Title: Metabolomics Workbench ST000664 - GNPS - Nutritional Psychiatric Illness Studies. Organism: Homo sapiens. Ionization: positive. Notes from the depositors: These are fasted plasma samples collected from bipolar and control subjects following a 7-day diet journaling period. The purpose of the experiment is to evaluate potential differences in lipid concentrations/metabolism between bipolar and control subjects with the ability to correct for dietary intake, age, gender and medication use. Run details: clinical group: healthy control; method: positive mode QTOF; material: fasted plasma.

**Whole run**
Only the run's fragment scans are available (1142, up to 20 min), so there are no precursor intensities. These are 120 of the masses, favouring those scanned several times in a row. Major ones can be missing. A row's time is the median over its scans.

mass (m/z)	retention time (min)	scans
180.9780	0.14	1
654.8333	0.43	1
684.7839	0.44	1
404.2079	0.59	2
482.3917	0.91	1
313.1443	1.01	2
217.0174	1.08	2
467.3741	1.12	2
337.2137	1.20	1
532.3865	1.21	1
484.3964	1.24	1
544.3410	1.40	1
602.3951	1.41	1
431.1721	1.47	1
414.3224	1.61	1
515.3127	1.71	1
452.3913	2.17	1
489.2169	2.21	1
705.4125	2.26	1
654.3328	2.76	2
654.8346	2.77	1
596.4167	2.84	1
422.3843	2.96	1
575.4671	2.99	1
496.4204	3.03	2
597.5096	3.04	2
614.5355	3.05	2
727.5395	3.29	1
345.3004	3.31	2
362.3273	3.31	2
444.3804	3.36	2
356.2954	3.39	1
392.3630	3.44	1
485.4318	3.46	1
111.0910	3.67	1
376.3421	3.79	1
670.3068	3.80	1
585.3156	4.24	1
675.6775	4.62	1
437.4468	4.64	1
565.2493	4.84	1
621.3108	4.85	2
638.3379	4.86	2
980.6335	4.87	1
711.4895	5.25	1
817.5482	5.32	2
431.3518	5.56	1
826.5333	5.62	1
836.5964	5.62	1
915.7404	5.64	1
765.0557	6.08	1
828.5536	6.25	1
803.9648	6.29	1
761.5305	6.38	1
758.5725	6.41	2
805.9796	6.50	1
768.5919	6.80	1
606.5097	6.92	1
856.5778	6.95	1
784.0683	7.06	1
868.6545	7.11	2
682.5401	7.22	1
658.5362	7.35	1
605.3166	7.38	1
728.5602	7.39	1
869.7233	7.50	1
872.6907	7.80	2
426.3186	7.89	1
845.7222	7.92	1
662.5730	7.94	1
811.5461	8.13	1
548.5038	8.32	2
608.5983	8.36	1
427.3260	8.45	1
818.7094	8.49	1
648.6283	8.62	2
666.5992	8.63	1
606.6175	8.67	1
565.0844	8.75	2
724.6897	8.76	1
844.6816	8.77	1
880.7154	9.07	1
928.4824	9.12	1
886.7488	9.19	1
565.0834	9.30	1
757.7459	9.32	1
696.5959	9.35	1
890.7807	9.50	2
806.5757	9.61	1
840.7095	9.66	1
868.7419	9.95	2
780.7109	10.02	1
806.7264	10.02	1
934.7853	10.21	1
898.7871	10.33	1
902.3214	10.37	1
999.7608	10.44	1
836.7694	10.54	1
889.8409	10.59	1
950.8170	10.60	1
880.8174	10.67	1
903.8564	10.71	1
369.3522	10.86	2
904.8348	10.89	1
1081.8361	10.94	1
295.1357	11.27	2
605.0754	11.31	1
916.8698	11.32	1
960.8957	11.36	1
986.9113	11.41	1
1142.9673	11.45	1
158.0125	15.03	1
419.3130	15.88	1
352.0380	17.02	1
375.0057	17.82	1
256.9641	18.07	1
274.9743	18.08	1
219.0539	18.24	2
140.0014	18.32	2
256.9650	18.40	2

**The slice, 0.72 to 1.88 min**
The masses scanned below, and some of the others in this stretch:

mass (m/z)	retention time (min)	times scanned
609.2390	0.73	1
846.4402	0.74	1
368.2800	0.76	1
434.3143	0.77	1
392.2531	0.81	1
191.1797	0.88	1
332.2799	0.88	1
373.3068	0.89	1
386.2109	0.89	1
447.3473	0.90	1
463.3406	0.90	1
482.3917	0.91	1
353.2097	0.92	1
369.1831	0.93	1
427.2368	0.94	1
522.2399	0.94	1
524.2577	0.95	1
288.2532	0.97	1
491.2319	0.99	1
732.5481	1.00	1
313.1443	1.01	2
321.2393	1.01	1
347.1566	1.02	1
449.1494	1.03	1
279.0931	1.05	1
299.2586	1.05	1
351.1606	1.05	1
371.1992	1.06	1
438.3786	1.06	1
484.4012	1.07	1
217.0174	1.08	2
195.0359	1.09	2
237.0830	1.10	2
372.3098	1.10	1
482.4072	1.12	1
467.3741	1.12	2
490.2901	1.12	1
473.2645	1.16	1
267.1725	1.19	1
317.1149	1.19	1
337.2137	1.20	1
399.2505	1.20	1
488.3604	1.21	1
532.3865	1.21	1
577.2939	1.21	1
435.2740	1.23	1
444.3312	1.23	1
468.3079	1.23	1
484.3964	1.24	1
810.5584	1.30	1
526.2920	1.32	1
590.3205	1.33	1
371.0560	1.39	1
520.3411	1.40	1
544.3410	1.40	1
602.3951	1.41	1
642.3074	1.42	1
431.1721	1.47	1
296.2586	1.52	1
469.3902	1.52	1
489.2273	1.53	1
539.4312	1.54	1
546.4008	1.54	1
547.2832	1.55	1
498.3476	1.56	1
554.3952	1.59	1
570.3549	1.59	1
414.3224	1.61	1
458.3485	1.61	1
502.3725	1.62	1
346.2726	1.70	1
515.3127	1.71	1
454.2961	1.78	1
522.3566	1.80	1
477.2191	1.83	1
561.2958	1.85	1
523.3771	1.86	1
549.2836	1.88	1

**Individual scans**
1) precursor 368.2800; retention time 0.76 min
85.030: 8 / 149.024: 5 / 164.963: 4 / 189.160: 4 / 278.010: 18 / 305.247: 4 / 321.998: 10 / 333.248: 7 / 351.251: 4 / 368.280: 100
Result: Level 3: CAR 14:2 | C21H37NO4 | [M+H]+. The chain is known only by its carbons and double bonds.
Peak assignments: 85.030 C4H5O2+ | 149.024 C8H5O3+ | 305.247 C20H33O2+ (CH5NO2 lost) | 351.251 C21H35O4+ (NH3 lost) | 368.280 C21H38NO4+ (precursor)

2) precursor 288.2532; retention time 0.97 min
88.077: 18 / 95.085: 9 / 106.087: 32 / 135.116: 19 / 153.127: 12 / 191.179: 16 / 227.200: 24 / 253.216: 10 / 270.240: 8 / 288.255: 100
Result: Ion formula C16H34NO3+; adduct and structure open. (p = 1.00). Class: Fatty Acyls.
Peak assignments: 88.077 C4H10NO+ | 95.085 C7H11+ | 106.087 C4H12NO2+ | 135.116 C10H15+ | 153.127 C10H17O+ | 191.179 C14H23+ | 227.200 C14H27O2+ (C2H7NO lost) | 253.216 C16H29O2+ (H2O + NH3 lost) | 288.255 C16H34NO3+ (precursor)

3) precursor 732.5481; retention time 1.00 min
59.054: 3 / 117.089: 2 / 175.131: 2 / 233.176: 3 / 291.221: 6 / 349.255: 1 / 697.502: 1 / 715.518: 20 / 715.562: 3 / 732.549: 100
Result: Ranked ion formulas (unconfirmed): C49H70N3O2+, score 0.12. Precursor loses NH3 to 715.518.

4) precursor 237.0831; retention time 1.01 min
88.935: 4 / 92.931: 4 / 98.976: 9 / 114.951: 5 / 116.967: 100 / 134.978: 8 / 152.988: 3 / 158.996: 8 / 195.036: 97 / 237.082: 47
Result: Reads as inorganic or metal-containing ion. (p = 0.93)

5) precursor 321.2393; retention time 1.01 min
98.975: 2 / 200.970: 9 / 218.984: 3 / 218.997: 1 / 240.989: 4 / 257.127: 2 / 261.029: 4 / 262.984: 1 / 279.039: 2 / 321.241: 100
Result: Best ion formula, uncertain: C18H34NaO3+. Another ion of the same compound would help confirm this.

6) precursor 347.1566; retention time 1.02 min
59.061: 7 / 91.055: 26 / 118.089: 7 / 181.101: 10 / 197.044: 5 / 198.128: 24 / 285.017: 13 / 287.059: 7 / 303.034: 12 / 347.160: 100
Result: C22H23N2S+; most likely C22H22N2S as [M+H]+. No structure assigned. (p = 0.86). Class: Benzene and substituted derivatives. A better scan would help confirm this.
Peak assignments: 59.061 C2H7N2+ | 91.055 C7H7+ | 181.101 C14H13+ | 197.044 C13H9S+ | 198.128 C14H16N+ | 347.160 C22H23N2S+ (precursor)
Structure candidates for C22H22N2S [M+H]+, most likely first: 1,1,3-tribenzylthiourea, S=C(NCc1ccccc1)N(Cc1ccccc1)Cc1ccccc1 0.21 | none of these 0.79

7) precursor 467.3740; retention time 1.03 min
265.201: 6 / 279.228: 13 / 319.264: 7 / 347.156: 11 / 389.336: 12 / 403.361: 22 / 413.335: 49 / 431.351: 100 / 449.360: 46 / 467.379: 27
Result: Best ion formula, uncertain: C28H51O5+. A better scan would help confirm this.

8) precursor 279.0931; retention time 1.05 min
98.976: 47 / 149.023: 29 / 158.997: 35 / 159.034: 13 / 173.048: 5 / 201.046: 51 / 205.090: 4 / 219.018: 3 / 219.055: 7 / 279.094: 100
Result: Triphenylphosphine oxide, O=P(c1ccccc1)(c1ccccc1)c1ccccc1 or a close isomer (C18H15OP, [M+H]+).

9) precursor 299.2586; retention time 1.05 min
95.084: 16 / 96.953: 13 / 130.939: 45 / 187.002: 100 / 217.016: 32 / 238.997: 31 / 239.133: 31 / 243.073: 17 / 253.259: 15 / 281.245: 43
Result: Best ion formula, uncertain: C18H35O3+. Much of the strong signal is not assigned to this ion.

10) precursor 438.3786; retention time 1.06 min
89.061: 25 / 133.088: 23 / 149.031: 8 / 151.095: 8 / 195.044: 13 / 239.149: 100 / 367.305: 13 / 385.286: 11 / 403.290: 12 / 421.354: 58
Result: Precursor loses NH3 to 421.354. Small ions: 89.061 C4H9O2+. Possible markers: 89.061 (polyethylene glycol unit).

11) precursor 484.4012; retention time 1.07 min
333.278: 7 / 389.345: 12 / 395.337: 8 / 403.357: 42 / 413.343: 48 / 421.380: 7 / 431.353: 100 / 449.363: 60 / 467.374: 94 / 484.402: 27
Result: Best ion formula, uncertain: C28H54NO5+. (p = 0.69).
Peak assignments: 389.345 C26H45O2+ | 403.357 C27H47O2+ | 413.343 C28H45O2+ | 431.353 C28H47O3+ (2 H2O + NH3 lost) | 449.363 C28H49O4+ (H2O + NH3 lost) | 467.374 C28H51O5+ (NH3 lost) | 484.402 C28H54NO5+ (precursor)

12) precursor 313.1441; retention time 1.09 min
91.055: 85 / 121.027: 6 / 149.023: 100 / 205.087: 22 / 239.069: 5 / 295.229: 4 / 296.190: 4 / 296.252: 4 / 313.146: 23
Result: [M+H]+ of C19H20O4; probably Benzyl butyl phthalate, CCCCOC(=O)c1ccccc1C(=O)OCc1ccccc1 or a near isomer. (p = 0.81). Class: Benzene and substituted derivatives.
Peak assignments: 91.055 C7H7+ | 149.023 C8H5O3+ | 205.087 C12H13O3+ | 313.146 C19H21O4+ (precursor)
Structure candidates for C19H20O4 [M+H]+, most likely first: Benzyl butyl phthalate, CCCCOC(=O)c1ccccc1C(=O)OCc1ccccc1 0.45 | none of these 0.55

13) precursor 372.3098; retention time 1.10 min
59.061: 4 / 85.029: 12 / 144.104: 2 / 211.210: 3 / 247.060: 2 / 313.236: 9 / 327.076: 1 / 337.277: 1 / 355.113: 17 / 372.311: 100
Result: Best ion formula, uncertain: C21H42NO4+.

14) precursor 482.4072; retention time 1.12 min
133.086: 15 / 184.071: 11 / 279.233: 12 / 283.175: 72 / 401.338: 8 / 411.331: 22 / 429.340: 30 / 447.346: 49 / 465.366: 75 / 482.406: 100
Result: Ion formula C25H56NO7+; adduct and structure open. A better scan would help confirm this.

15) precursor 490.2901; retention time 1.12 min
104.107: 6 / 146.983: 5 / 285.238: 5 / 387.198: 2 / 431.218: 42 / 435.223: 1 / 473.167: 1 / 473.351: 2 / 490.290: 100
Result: [M+Na]+ of LPC 14:0, C22H46NO7P. (p = 0.93).
Peak assignments: 104.107 C5H14NO+ | 431.218 C19H37NaO7P+ (C3H9N lost) | 490.290 C22H46NNaO7P+ (precursor)

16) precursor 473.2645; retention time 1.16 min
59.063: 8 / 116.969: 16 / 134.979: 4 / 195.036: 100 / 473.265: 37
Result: Ion formula C22H43NaO7P+; adduct and structure open. Another ion of the same compound would help confirm this.

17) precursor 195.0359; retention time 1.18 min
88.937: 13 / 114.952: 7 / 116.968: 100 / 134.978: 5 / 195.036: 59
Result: Reads as inorganic or metal-containing ion. (p = 0.80)

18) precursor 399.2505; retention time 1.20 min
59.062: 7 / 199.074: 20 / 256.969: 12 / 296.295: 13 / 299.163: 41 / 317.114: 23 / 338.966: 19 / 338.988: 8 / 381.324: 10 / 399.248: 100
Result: [M+H]+ of C18H39O7P; a weak lead is Tri(butoxyethyl)phosphate, CCCCOCCOP(=O)(OCCOCCCC)OCCOCCCC or something close to it.

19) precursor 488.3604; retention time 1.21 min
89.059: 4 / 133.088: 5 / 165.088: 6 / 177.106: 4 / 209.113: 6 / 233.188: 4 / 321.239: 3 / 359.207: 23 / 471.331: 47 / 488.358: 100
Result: Likely CC(C)(C)CC(C)(C)c1ccc(OCCOCCOCCOCCOCCOCCO)cc1 (C26H46O7, [M+NH4]+). (p = 0.77). Class: Benzene and substituted derivatives.
Peak assignments: 359.207 C18H31O7+ (*c1ccc(OCCOCCOCCOCCOCCOCCO)cc1) | 471.331 C26H47O7+ (NH3 lost) | 488.358 C26H50NO7+ (precursor)
Structure candidates for C26H46O7 [M+NH4]+, most likely first: CC(C)(C)CC(C)(C)c1ccc(OCCOCCOCCOCCOCCOCCO)cc1 0.77 | none of these 0.23

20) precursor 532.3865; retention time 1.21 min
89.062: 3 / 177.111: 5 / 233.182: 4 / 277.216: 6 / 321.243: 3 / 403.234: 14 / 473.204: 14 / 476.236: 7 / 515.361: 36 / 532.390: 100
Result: Tentatively CC(C)(C)CC(C)(C)c1ccc(OCCOCCOCCOCCOCCOCCOCCO)cc1 (C28H50O8, [M+NH4]+). (p = 0.65). Class: Benzene and substituted derivatives. A better scan would help confirm this.
Peak assignments: 277.216 C18H29O2+ | 403.234 C20H35O8+ | 515.361 C28H51O8+ (NH3 lost) | 532.390 C28H54NO8+ (precursor)
Structure candidates for C28H50O8 [M+NH4]+, most likely first: CC(C)(C)CC(C)(C)c1ccc(OCCOCCOCCOCCOCCOCCOCCO)cc1 0.65 | CCCCCC(C)(C)c1ccc(OCCOCCOCCOCCOCCOCCOCCO)cc1 0.04 | none of these 0.31

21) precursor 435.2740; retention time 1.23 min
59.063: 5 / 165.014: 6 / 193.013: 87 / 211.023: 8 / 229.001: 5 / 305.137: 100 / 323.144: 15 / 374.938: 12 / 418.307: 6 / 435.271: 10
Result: C25H39O6+; most likely C25H38O6 as [M+H]+. No structure assigned. (p = 0.93). Class: Benzene and substituted derivatives.
Peak assignments: 193.013 C9H5O5+ | 211.023 C9H7O6+ | 305.137 C17H21O5+ | 435.271 C25H39O6+ (precursor)
Structure candidates for C25H38O6 [M+H]+, most likely first: 2,5-bis(octoxycarbonyl)benzoic acid, CCCCCCCCOC(=O)c1ccc(C(=O)OCCCCCCCC)c(C(=O)O)c1 0.10 | 2,5-bis(2-ethylhexoxycarbonyl)benzoic acid, CCCCC(CC)COC(=O)c1ccc(C(=O)OCC(CC)CCCC)c(C(=O)O)c1 0.09 | 2,4-Di-(2-ethylhexyl) trimellitate, CCCCC(CC)COC(=O)c1ccc(C(=O)O)c(C(=O)OCC(CC)CCCC)c1 0.06 | 3,4-bis(2-ethylhexoxycarbonyl)benzoic acid, CCCCC(CC)COC(=O)c1ccc(C(=O)O)cc1C(=O)OCC(CC)CCCC 0.03 | none of these 0.72

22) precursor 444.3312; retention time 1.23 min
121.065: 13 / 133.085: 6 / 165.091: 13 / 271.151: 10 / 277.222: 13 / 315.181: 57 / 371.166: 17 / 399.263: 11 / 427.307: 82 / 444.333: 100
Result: Likely CC(C)(C)CC(C)(C)c1ccc(OCCOCCOCCOCCOCCO)cc1 (C24H42O6, [M+NH4]+). (p = 0.72). Class: Benzene and substituted derivatives.
Peak assignments: 121.065 C8H9O+ | 165.091 C10H13O2+ | 315.181 C16H27O6+ (*c1ccc(OCCOCCOCCOCCOCCO)cc1) | 427.307 C24H43O6+ (NH3 lost) | 444.333 C24H46NO6+ (precursor)
Structure candidates for C24H42O6 [M+NH4]+, most likely first: CC(C)(C)CC(C)(C)c1ccc(OCCOCCOCCOCCOCCO)cc1 0.72 | CCCCCC(C)(C)c1ccc(OCCOCCOCCOCCOCCO)cc1 0.05 | none of these 0.23

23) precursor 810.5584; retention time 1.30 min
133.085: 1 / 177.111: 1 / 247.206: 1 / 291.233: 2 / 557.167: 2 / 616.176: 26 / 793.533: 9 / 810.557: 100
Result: C41H80NO14+; most likely C41H76O14 as [M+NH4]+. No structure assigned.

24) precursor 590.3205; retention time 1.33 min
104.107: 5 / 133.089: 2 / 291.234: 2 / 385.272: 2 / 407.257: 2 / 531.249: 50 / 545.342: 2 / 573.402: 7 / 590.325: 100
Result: Likely the lipid LPC 22:6 (C30H50NO7P, [M+Na]+). (p = 0.74).
Peak assignments: 104.107 C5H14NO+ | 531.249 C27H41NaO7P+ (C3H9N lost) | 590.325 C30H50NNaO7P+ (precursor)

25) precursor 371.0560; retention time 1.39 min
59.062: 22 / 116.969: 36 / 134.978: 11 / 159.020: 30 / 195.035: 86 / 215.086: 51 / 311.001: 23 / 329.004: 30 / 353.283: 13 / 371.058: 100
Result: Reads as metal adduct ion. A better scan would help confirm this. (p = 0.76)

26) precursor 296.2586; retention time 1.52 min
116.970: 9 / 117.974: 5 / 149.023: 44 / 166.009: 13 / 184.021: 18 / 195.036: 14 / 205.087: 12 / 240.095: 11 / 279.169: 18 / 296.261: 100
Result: Best ion formula, uncertain: C18H34NO2+. A better scan would help confirm this. Much of the strong signal is not assigned to this ion.

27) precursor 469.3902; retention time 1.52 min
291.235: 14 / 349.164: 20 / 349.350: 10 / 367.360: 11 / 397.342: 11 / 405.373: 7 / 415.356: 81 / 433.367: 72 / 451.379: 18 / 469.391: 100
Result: C28H53O5+; most likely C28H52O5 as [M+H]+. No structure assigned. (p = 0.85).
Peak assignments: 349.350 C24H45O+ | 367.360 C24H47O2+ | 405.373 C27H49O2+ (CH2O2 + H2O lost) | 415.356 C28H47O2+ (3 H2O lost) | 433.367 C28H49O3+ (2 H2O lost) | 451.379 C28H51O4+ (H2O lost) | 469.391 C28H53O5+ (precursor)

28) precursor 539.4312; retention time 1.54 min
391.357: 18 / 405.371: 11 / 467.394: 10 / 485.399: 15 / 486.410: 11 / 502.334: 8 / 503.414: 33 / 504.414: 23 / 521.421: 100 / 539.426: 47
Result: C32H59O6+; most likely C32H58O6 as [M+H]+. No structure assigned. (p = 0.71).
Peak assignments: 391.357 C26H47O2+ | 405.371 C27H49O2+ | 467.394 C32H51O2+ | 485.399 C32H53O3+ (3 H2O lost) | 503.414 C32H55O4+ (2 H2O lost) | 521.421 C32H57O5+ (H2O lost) | 539.426 C32H59O6+ (precursor)
Structure candidates for C32H58O6 [M+H]+, most likely first: 13,20-dioxodotriacontanedioic acid, O=C(O)CCCCCCCCCCCC(=O)CCCCCCC(=O)CCCCCCCCCCCC(=O)O 0.11 | none of these 0.89

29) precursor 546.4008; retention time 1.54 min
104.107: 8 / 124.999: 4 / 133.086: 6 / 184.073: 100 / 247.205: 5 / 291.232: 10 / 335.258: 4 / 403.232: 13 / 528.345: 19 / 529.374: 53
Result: Precursor loses NH3 to 529.374. Small ions: 104.107 C5H14NO+.

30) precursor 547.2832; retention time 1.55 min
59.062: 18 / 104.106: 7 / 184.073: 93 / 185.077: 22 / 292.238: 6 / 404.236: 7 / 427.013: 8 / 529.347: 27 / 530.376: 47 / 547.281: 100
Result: Small ions: 104.106 C5H14NO+, 59.062 C2H7N2+.

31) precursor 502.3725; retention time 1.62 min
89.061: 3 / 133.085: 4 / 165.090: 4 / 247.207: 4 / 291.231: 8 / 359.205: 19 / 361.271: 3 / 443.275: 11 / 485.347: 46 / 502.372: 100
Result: C27H52NO7+; most likely C27H48O7 as [M+NH4]+. No structure assigned. (p = 0.89). Class: Benzene and substituted derivatives.
Peak assignments: 165.090 C10H13O2+ | 247.207 C17H27O+ | 359.205 C18H31O7+ | 485.347 C27H49O7+ (NH3 lost) | 502.372 C27H52NO7+ (precursor)
Structure candidates for C27H48O7 [M+NH4]+, most likely first: CCCCCCC(C)(C)c1ccc(OCCOCCOCCOCCOCCOCCO)cc1 0.13 | CCCCCCCCCc1ccc(OCCOCCOCCOCCOCCOCCO)cc1 0.12 | none of these 0.75

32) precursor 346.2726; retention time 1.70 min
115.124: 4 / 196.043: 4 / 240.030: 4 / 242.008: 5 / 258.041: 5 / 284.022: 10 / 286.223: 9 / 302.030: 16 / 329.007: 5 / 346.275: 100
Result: Best ion formula, uncertain: C22H36NO2+. A better scan would help confirm this.

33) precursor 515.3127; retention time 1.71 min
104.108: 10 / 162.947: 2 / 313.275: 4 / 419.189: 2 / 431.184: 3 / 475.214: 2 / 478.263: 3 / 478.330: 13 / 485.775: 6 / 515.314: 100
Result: Small ions: 104.108 C5H14NO+. Possible markers: 104.108 (choline).

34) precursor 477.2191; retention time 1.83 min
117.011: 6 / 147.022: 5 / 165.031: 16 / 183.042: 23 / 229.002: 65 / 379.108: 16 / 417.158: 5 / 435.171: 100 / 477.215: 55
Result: Best ion formula, uncertain: C22H39O7P2+. (p = 0.74). Class: Benzene and substituted derivatives.
Peak assignments: 147.022 C5H8O3P+ | 165.031 C5H10O4P+ | 229.002 C5H11O6P2+ | 379.108 C15H25O7P2+ (C7H14 lost) | 417.158 C19H31O6P2+ (C3H8O lost) | 435.171 C19H33O7P2+ (C3H6 lost) | 477.215 C22H39O7P2+ (precursor)

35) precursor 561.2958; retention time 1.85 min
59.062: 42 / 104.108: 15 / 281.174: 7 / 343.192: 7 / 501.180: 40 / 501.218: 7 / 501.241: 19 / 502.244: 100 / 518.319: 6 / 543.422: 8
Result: Small ions: 104.108 C5H14NO+, 59.062 C2H7N2+.

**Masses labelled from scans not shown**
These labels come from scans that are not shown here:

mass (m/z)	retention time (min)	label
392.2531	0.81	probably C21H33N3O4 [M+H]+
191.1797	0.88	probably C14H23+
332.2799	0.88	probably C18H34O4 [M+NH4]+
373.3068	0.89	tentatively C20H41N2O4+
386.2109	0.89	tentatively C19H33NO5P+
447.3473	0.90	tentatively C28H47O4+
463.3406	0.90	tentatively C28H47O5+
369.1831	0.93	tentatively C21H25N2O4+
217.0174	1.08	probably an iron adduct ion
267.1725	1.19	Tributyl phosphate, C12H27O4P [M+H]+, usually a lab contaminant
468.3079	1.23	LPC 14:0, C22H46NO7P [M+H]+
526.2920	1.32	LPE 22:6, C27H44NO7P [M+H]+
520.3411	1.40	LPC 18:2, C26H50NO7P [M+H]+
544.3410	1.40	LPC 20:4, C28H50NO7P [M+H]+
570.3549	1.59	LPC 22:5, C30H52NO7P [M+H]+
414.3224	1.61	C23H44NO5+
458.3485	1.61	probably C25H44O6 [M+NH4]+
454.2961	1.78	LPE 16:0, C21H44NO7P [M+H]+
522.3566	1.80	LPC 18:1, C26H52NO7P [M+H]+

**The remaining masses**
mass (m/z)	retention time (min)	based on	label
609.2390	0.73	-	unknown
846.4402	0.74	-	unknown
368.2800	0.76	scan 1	CAR 14:2, C21H37NO4 [M+H]+
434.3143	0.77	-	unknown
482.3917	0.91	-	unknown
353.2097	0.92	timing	probably [M+K]+ of the molecule that gives 332.2799 (C18H34O4)
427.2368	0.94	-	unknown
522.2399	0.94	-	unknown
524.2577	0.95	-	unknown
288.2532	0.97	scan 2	C16H34NO3+
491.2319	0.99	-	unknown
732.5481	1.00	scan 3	unknown
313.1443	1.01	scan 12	likely Benzyl butyl phthalate or an isomer, C19H20O4 [M+H]+, usually a lab contaminant
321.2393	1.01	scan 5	tentatively C18H34NaO3+
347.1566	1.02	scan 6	probably C22H22N2S [M+H]+
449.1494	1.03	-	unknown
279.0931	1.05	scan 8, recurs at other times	likely Triphenylphosphine oxide or an isomer, C18H15OP [M+H]+, usually a lab contaminant (perhaps background, or a peak's tail)
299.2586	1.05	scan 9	tentatively C18H35O3+ (the spectrum may be mixed)
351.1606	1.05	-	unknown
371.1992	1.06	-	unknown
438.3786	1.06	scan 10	unknown
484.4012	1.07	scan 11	tentatively C28H54NO5+
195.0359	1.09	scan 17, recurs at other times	probably an inorganic or metal-containing ion (perhaps background, or a peak's tail)
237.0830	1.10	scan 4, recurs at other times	probably an inorganic or metal-containing ion (perhaps background, or a peak's tail)
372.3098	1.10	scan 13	tentatively C21H42NO4+
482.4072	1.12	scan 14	probably C25H56NO7+
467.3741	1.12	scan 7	tentatively C28H51O5+
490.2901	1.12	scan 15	LPC 14:0, C22H46NO7P [M+Na]+
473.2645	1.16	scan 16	probably C22H43NaO7P+
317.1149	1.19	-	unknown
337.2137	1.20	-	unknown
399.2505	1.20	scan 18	tentatively Tri(butoxyethyl)phosphate or an isomer, C18H39O7P [M+H]+, usually a lab contaminant
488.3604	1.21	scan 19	likely CC(C)(C)CC(C)(C)c1ccc(OCCOCCOCCOCCOCCOCCO)cc1, C26H46O7 [M+NH4]+, usually a lab contaminant
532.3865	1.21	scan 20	tentatively CC(C)(C)CC(C)(C)c1ccc(OCCOCCOCCOCCOCCOCCOCCO)cc1, C28H50O8 [M+NH4]+, usually a lab contaminant
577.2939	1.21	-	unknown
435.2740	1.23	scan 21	probably C25H38O6 [M+H]+
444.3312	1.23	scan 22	likely CC(C)(C)CC(C)(C)c1ccc(OCCOCCOCCOCCOCCO)cc1, C24H42O6 [M+NH4]+, usually a lab contaminant
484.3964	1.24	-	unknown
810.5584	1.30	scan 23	probably C41H76O14 [M+NH4]+
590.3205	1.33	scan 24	likely LPC 22:6, C30H50NO7P [M+Na]+
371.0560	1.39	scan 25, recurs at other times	probably a metal adduct ion (perhaps background, or a peak's tail)
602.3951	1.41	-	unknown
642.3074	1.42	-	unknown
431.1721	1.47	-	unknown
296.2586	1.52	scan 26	tentatively C18H34NO2+ (the spectrum may be mixed)
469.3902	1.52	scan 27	probably C28H52O5 [M+H]+
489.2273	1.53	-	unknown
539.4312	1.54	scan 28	probably C32H58O6 [M+H]+
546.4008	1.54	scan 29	unknown
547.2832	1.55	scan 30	unknown
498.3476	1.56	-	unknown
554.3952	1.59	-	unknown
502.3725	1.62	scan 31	probably C27H48O7 [M+NH4]+
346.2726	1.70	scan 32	tentatively C22H36NO2+
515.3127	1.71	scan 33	unknown
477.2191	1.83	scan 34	tentatively C22H39O7P2+
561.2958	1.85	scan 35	unknown
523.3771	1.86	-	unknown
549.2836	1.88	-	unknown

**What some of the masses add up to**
- At 0.88 min, 2 masses probably come from one molecule, C18H34O4: 332.2799 [M+NH4]+ and 353.2097 [M+K]+.